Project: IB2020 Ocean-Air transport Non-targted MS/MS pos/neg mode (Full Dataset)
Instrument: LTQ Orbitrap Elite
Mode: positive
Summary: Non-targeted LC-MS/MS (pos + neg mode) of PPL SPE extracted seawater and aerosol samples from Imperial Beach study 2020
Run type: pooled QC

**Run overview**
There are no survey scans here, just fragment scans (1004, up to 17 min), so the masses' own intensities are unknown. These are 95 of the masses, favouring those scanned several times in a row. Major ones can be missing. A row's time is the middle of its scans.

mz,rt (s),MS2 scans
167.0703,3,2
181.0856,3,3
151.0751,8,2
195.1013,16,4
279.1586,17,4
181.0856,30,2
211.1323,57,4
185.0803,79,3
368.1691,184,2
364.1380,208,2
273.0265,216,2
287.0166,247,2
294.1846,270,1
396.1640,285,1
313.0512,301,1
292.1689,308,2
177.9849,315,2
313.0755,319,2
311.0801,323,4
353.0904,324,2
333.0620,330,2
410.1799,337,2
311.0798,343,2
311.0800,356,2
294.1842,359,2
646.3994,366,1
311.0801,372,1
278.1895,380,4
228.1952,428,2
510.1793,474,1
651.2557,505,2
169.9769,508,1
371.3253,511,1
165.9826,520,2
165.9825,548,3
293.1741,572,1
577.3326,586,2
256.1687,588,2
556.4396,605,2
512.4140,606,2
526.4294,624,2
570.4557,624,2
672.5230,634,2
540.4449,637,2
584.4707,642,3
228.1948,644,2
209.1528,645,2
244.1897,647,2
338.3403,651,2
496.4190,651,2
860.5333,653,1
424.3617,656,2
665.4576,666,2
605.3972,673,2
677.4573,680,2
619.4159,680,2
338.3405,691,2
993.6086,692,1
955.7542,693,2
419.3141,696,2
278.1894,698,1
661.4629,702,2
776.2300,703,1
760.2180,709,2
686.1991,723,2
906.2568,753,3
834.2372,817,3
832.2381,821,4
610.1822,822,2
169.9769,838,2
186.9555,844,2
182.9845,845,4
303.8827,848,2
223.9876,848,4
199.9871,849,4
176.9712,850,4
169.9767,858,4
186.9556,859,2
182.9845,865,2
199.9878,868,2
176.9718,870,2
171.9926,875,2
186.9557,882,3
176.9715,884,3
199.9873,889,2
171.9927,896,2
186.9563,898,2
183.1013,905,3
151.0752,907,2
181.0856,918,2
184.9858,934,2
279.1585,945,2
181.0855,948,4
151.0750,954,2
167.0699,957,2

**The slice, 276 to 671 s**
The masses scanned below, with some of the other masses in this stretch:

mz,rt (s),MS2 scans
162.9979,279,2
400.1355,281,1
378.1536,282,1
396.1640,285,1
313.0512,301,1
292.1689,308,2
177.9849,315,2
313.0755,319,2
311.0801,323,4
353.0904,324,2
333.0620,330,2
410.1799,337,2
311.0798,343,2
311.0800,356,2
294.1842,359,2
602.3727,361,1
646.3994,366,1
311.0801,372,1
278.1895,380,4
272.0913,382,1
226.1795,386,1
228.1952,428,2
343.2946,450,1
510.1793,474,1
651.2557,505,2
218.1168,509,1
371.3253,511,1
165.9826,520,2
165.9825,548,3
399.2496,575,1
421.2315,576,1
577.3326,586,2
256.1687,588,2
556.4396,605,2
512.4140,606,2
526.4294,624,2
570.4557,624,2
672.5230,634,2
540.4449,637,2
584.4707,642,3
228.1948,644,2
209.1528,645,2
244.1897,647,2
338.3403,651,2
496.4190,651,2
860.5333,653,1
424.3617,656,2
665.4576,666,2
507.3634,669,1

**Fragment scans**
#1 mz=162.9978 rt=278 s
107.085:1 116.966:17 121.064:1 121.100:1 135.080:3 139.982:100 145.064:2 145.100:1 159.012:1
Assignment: Reads as inorganic or metal-containing ion.

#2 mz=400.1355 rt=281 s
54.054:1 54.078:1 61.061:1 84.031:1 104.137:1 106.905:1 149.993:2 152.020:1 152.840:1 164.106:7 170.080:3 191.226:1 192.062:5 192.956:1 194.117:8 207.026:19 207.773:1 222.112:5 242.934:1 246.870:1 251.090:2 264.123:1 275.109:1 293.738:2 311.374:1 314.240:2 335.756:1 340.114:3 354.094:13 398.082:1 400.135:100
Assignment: Neutral losses: C2H6O to 354.094, C2H4O2 to 340.114. Ranked ion formulas (unconfirmed): C19H23NNaO7+, score 0.13. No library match.

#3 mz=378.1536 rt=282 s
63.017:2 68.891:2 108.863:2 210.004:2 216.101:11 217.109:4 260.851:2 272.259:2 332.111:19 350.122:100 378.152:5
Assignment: Best ion formula, uncertain: C19H24NO7+.
Annotated peaks:
- 216.101: C13H14NO2+
- 332.111: C17H18NO6+
- 350.122: C17H20NO7+
- 378.152: precursor

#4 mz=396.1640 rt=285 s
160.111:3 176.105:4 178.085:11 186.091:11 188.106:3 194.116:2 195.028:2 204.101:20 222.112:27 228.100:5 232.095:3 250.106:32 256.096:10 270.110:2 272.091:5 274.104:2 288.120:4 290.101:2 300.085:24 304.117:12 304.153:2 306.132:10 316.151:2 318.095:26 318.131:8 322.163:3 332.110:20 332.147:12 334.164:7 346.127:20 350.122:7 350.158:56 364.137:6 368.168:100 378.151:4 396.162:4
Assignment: Ion C19H26NO8+, likely [M+H]+ of C19H25NO8; structure open.
Annotated peaks:
- 178.085: C10H12NO2+
- 186.091: C12H12NO+
- 204.101: C12H14NO2+
- 222.112: C12H16NO3+
- 228.100: C14H14NO2+
- 250.106: C13H16NO4+
- 288.120: C16H18NO4+
- 300.085: C16H14NO5+
- 304.117: C16H18NO5+
- 306.132: C16H20NO5+
- 318.095: C16H16NO6+
- 318.131: C17H20NO5+
- 332.110: C17H18NO6+
- 332.147: C18H22NO5+
- 334.164: C18H24NO5+
- 346.127: C18H20NO6+
- 350.122: C17H20NO7+
- 350.158: C18H24NO6+
- 364.137: C18H22NO7+
- 368.168: C18H26NO7+
- 378.151: C19H24NO7+
- 396.162: precursor

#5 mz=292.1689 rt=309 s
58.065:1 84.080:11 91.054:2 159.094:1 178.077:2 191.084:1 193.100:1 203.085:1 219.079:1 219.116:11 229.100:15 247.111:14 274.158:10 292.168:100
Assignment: Ion C20H22NO+, likely [M+H]+ of C20H21NO; structure open.
Chance of each structure for C20H21NO [M+H]+:
- CN(C)CCC=C1c2ccccc2C2OC2c2ccccc21, p=0.24
- CN(C)CCC=C1c2ccccc2CC(=O)c2ccccc21 (in silico), p=0.14
- other, p=0.62
Annotated peaks:
- 58.065: C3H8N+
- 84.080: C5H10N+
- 91.054: C7H7+
- 178.077: C14H10+•
- 191.084: C15H11+
- 193.100: C15H13+
- 203.085: C16H11+
- 219.079: C16H11O+
- 219.116: C17H15+
- 229.100: C18H13+
- 247.111: C18H15O+
- 274.158: C20H20N+
- 292.168: precursor

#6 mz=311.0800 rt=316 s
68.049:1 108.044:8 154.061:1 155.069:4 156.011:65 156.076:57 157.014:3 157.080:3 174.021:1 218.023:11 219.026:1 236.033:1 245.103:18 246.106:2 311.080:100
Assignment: [M+H]+ of Sulfadimethoxine (C12H14N4O4S); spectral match. COc1cc(NS(=O)(=O)c2ccc(N)cc2)nc(OC)n1.
Annotated peaks:
- 108.044: C6H6NO+
- 156.011: C6H6NO2S+ from *S(=O)(=O)c1ccc(N)cc1
- 156.076: C6H10N3O2+ from *Nc1cc(OC)nc(OC)n1
- 218.023: C6H8N3O4S+ from *S(=O)(=O)Nc1cc(OC)nc(OC)n1
- 245.103: C12H13N4O2+
- 311.080: precursor

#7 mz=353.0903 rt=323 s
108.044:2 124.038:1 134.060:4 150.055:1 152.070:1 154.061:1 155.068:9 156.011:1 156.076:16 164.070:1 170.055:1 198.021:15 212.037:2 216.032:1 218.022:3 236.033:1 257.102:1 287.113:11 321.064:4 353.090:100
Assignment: N4-Acetylsulfadimethoxine, C14H16N4O5S, [M+H]+, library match (level 2). SMILES COc1cc(OC)nc(NS(=O)(=O)c2ccc(NC(C)=O)cc2)n1.
Annotated peaks:
- 108.044: C6H6NO+
- 134.060: C8H8NO+ from *c1ccc(NC(C)=O)cc1
- 150.055: C8H8NO2+
- 154.061: C6H8N3O2+ from *Nc1nc(OC)cc(OC)n1
- 156.076: C6H10N3O2+ from *Nc1nc(OC)cc(OC)n1
- 164.070: C9H10NO2+
- 198.021: C8H8NO3S+ from *S(=O)(=O)c1ccc(NC(C)=O)cc1
- 212.037: C9H10NO3S+
- 218.022: C6H8N3O4S+ from *S(=O)(=O)Nc1nc(OC)cc(OC)n1
- 257.102: C13H13N4O2+
- 287.113: C14H15N4O3+
- 321.064: C13H13N4O4S+
- 353.090: precursor

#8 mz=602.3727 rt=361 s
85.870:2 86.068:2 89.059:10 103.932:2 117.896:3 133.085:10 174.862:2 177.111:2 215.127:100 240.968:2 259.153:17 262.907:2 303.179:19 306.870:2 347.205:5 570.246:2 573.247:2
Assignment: Ion C27H56NO13+, likely [M+NH4]+ of C27H52O13; structure open.
Chance of each structure for C27H52O13 [M+NH4]+:
- O=C(O)CCCCCCCC(=O)OCCOCCOCCOCCOCCOCCOCCOCCOCCO (in silico), p=0.15
- O=C(CCCCCCCC(=O)OCCOCCOCCOCCOCCO)OCCOCCOCCOCCO (in silico), p=0.07
- other, p=0.78
Annotated peaks:
- 89.059: C4H9O2+
- 133.085: C6H13O3+
- 215.127: C11H19O4+
- 259.153: C13H23O5+
- 303.179: C15H27O6+

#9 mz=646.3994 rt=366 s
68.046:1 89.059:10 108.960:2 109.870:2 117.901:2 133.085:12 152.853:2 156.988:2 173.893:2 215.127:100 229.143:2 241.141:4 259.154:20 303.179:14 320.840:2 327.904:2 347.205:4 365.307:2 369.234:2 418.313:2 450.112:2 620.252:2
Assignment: Ion C29H60NO14+, likely [M+NH4]+ of C29H56O14; structure open.
Chance of each structure for C29H56O14 [M+NH4]+:
- O=C(O)CCCCCCCC(=O)OCCOCCOCCOCCOCCOCCOCCOCCOCCOCCO (in silico), p=0.16
- other, p=0.84
Annotated peaks:
- 89.059: C4H9O2+
- 133.085: C6H13O3+
- 215.127: C11H19O4+
- 259.154: C13H23O5+
- 303.179: C15H27O6+
- 347.205: C17H31O7+

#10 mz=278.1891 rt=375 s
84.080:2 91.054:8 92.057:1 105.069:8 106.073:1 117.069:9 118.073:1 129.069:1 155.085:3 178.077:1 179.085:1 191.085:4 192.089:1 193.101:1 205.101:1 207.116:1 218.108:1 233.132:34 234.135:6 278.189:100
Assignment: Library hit: Amitriptyline; C20H23N; [M+H]+; CN(C)CCC=C1c2ccccc2CCc2ccccc21.
Annotated peaks:
- 84.080: C5H10N+
- 91.054: C7H7+ benzyl/tropylium
- 105.069: C8H9+
- 117.069: C9H9+
- 155.085: C12H11+
- 179.085: C14H11+
- 191.085: C15H11+
- 205.101: C16H13+ from *C=C1c2ccccc2CCc2ccccc21
- 233.132: C18H17+
- 278.189: precursor

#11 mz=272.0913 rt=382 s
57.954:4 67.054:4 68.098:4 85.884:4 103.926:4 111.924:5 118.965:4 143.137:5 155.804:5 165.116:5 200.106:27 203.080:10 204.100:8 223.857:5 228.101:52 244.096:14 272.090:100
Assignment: Ion formula C15H14NO4+; adduct and structure open. This scan alone may not settle the call.
Annotated peaks:
- 67.054: C5H7+
- 200.106: C13H14NO+
- 228.101: C14H14NO2+
- 244.096: C14H14NO3+
- 272.090: precursor

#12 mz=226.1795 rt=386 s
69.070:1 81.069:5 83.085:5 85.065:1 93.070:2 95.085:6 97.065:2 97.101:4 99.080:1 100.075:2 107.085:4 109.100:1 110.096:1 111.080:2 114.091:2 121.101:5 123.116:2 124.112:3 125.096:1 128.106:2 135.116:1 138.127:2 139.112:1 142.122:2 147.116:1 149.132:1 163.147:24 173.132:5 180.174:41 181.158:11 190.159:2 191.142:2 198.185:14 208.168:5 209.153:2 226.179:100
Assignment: Ion formula C13H24NO2+; adduct and structure open.
Annotated peaks:
- 81.069: C6H9+
- 83.085: C6H11+
- 95.085: C7H11+
- 97.065: C6H9O+
- 97.101: C7H13+
- 100.075: C5H10NO+
- 107.085: C8H11+
- 111.080: C7H11O+
- 114.091: C6H12NO+
- 121.101: C9H13+
- 124.112: C8H14N+
- 128.106: C7H14NO+
- 138.127: C9H16N+
- 163.147: C12H19+
- 173.132: C13H17+
- 180.174: C12H22N+
- 181.158: C12H21O+
- 190.159: C13H20N+
- 191.142: C13H19O+
- 198.185: C12H24NO+
- 208.168: C13H22NO+
- 209.153: C13H21O2+
- 226.179: precursor

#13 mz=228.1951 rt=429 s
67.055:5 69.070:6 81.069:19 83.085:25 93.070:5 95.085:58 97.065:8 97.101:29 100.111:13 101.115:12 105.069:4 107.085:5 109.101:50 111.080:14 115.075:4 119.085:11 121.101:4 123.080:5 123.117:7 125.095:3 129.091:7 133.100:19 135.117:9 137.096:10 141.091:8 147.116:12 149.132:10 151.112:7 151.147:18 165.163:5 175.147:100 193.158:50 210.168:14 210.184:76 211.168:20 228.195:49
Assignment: Ion formula C13H26NO2+; adduct and structure open. Class: Fatty Acyls.
Annotated peaks:
- 67.055: C5H7+
- 69.070: C5H9+
- 81.069: C6H9+
- 83.085: C6H11+
- 93.070: C7H9+
- 95.085: C7H11+
- 97.065: C6H9O+
- 97.101: C7H13+
- 100.111: C6H14N+
- 105.069: C8H9+
- 107.085: C8H11+
- 109.101: C8H13+
- 111.080: C7H11O+
- 115.075: C6H11O2+
- 119.085: C9H11+
- 121.101: C9H13+
- 123.080: C8H11O+
- 123.117: C9H15+
- 129.091: C7H13O2+
- 133.100: C10H13+
- 135.117: C10H15+
- 141.091: C8H13O2+
- 147.116: C11H15+
- 149.132: C11H17+
- 151.112: C10H15O+
- 151.147: C11H19+
- 165.163: C12H21+
- 175.147: C13H19+
- 193.158: C13H21O+
- 210.184: C13H24NO+
- 211.168: C13H23O2+
- 228.195: precursor

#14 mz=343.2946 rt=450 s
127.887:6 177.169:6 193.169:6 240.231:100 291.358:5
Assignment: Ion formula C19H39N2O3+; adduct and structure open. Class: Carboxylic acids and derivatives.
Annotated peaks:
- 240.231: C15H30NO+

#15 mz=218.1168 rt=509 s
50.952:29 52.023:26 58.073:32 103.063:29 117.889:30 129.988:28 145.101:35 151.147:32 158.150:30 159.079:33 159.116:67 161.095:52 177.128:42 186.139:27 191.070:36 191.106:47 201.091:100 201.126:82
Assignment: Best ion formula, uncertain: C13H16NO2+. Some main peaks are unassigned, so the spectrum may be mixed.

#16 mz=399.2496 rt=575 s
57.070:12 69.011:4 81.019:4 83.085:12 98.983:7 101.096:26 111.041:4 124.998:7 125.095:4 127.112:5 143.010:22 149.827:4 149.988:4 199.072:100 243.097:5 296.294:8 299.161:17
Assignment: [M+H]+, C18H39O7P, CCCCOCCOP(=O)(OCCOCCCC)OCCOCCCC, Tri(butoxyethyl)phosphate [level 2].
Annotated peaks:
- 57.070: C4H9+ from *CCCC
- 83.085: C6H11+
- 98.983: H4O4P+
- 101.096: C6H13O+ from *CCOCCCC
- 124.998: C2H6O4P+
- 143.010: C2H8O5P+
- 199.072: C6H16O5P+
- 243.097: C8H20O6P+
- 299.161: C12H28O6P+ from *OP(=O)(OCCOCCCC)OCCOCCCC

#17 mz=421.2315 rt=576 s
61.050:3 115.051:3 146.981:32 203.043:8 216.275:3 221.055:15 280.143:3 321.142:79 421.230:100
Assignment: Appears at about the same time as scan 16, and together they fit one molecule, C18H39O7P, as [M+H]+ there and [M+Na]+ here. The ion is then C18H39NaO7P+.
Chance of each structure for C18H39O7P [M+Na]+:
- Tri(butoxyethyl)phosphate, CCCCOCCOP(=O)(OCCOCCCC)OCCOCCCC, p=0.17
- other, p=0.83
Annotated peaks:
- 146.981: C2H5NaO4P+
- 203.043: C6H13NaO4P+
- 321.142: C12H27NaO6P+
- 421.230: precursor

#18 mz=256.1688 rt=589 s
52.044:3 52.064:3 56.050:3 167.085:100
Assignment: Ion formula C17H22NO+; adduct and structure open.
Annotated peaks:
- 167.085: C13H11+

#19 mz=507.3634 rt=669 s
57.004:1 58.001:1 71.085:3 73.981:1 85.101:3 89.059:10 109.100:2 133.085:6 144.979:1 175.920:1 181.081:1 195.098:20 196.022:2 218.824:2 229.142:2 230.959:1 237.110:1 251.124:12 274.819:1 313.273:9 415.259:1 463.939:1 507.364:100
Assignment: Best ion formula, uncertain: C28H52NaO6+.
Annotated peaks:
- 71.085: C5H11+
- 85.101: C6H13+
- 109.100: C8H13+
- 195.098: C9H16NaO3+
- 251.124: C12H20NaO4+
- 313.273: C19H37O3+
- 507.364: precursor

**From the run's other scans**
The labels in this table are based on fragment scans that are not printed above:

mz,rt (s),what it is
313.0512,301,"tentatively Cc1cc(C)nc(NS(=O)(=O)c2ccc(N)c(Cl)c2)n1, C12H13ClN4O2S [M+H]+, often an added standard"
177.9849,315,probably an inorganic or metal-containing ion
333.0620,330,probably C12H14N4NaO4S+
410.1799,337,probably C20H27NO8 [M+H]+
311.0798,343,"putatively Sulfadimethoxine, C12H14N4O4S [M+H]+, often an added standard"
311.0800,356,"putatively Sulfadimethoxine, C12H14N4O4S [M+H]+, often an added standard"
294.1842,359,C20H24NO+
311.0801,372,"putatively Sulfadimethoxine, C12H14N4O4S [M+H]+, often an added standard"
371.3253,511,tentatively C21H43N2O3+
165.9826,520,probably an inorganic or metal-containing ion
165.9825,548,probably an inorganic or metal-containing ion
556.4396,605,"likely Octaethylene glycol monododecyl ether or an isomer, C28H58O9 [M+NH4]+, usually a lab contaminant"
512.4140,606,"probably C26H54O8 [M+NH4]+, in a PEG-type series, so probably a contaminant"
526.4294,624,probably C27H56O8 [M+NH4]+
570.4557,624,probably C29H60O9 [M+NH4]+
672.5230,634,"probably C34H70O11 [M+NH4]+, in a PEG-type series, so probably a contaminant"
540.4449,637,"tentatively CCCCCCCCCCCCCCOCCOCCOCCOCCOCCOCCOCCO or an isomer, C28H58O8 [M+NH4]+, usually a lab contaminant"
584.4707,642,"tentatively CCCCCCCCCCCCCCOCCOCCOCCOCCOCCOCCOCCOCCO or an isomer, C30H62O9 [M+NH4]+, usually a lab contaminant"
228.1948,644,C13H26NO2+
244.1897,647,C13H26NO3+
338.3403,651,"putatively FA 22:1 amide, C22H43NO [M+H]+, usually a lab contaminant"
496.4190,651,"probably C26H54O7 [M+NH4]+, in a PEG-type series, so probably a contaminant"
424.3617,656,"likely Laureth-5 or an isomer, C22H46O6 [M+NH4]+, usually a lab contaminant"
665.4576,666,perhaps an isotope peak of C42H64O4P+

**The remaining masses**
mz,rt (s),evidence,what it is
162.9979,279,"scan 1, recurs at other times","probably an inorganic or metal-containing ion (perhaps background, or a peak's tail)"
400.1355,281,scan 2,unassigned
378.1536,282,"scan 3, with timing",probably [M+H-H2O]+ of the molecule that gives 396.1640 (C19H25NO8)
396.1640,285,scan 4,probably C19H25NO8 [M+H]+
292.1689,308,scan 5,probably C20H21NO [M+H]+
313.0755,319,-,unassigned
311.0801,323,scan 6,"putatively Sulfadimethoxine, C12H14N4O4S [M+H]+, often an added standard"
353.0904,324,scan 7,"putatively N4-Acetylsulfadimethoxine, C14H16N4O5S [M+H]+"
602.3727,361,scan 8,probably C27H52O13 [M+NH4]+
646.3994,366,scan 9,probably C29H56O14 [M+NH4]+
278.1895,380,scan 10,"putatively Amitriptyline, C20H23N [M+H]+"
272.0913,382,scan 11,probably C15H14NO4+
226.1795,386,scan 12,C13H24NO2+
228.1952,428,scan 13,C13H26NO2+
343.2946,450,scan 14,C19H39N2O3+
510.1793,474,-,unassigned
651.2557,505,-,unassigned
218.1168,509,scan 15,tentatively C13H16NO2+ (the spectrum may be mixed)
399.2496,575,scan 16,"putatively Tri(butoxyethyl)phosphate, C18H39O7P [M+H]+, usually a lab contaminant"
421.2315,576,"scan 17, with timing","probably [M+Na]+ of the molecule that gives 399.2496 (putatively Tri(butoxyethyl)phosphate), usually a lab contaminant"
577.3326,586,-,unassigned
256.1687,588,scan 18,C17H22NO+
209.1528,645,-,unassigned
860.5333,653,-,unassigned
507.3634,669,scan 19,tentatively C28H52NaO6+

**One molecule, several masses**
- At 285 s, 2 masses probably come from one molecule, C19H25NO8: 396.1640 [M+H]+ and 378.1536 [M+H-H2O]+.
- At 575 s, 2 masses probably come from one molecule, putatively Tri(butoxyethyl)phosphate (C18H39O7P), usually a lab contaminant: 399.2496 [M+H]+ and 421.2315 [M+Na]+.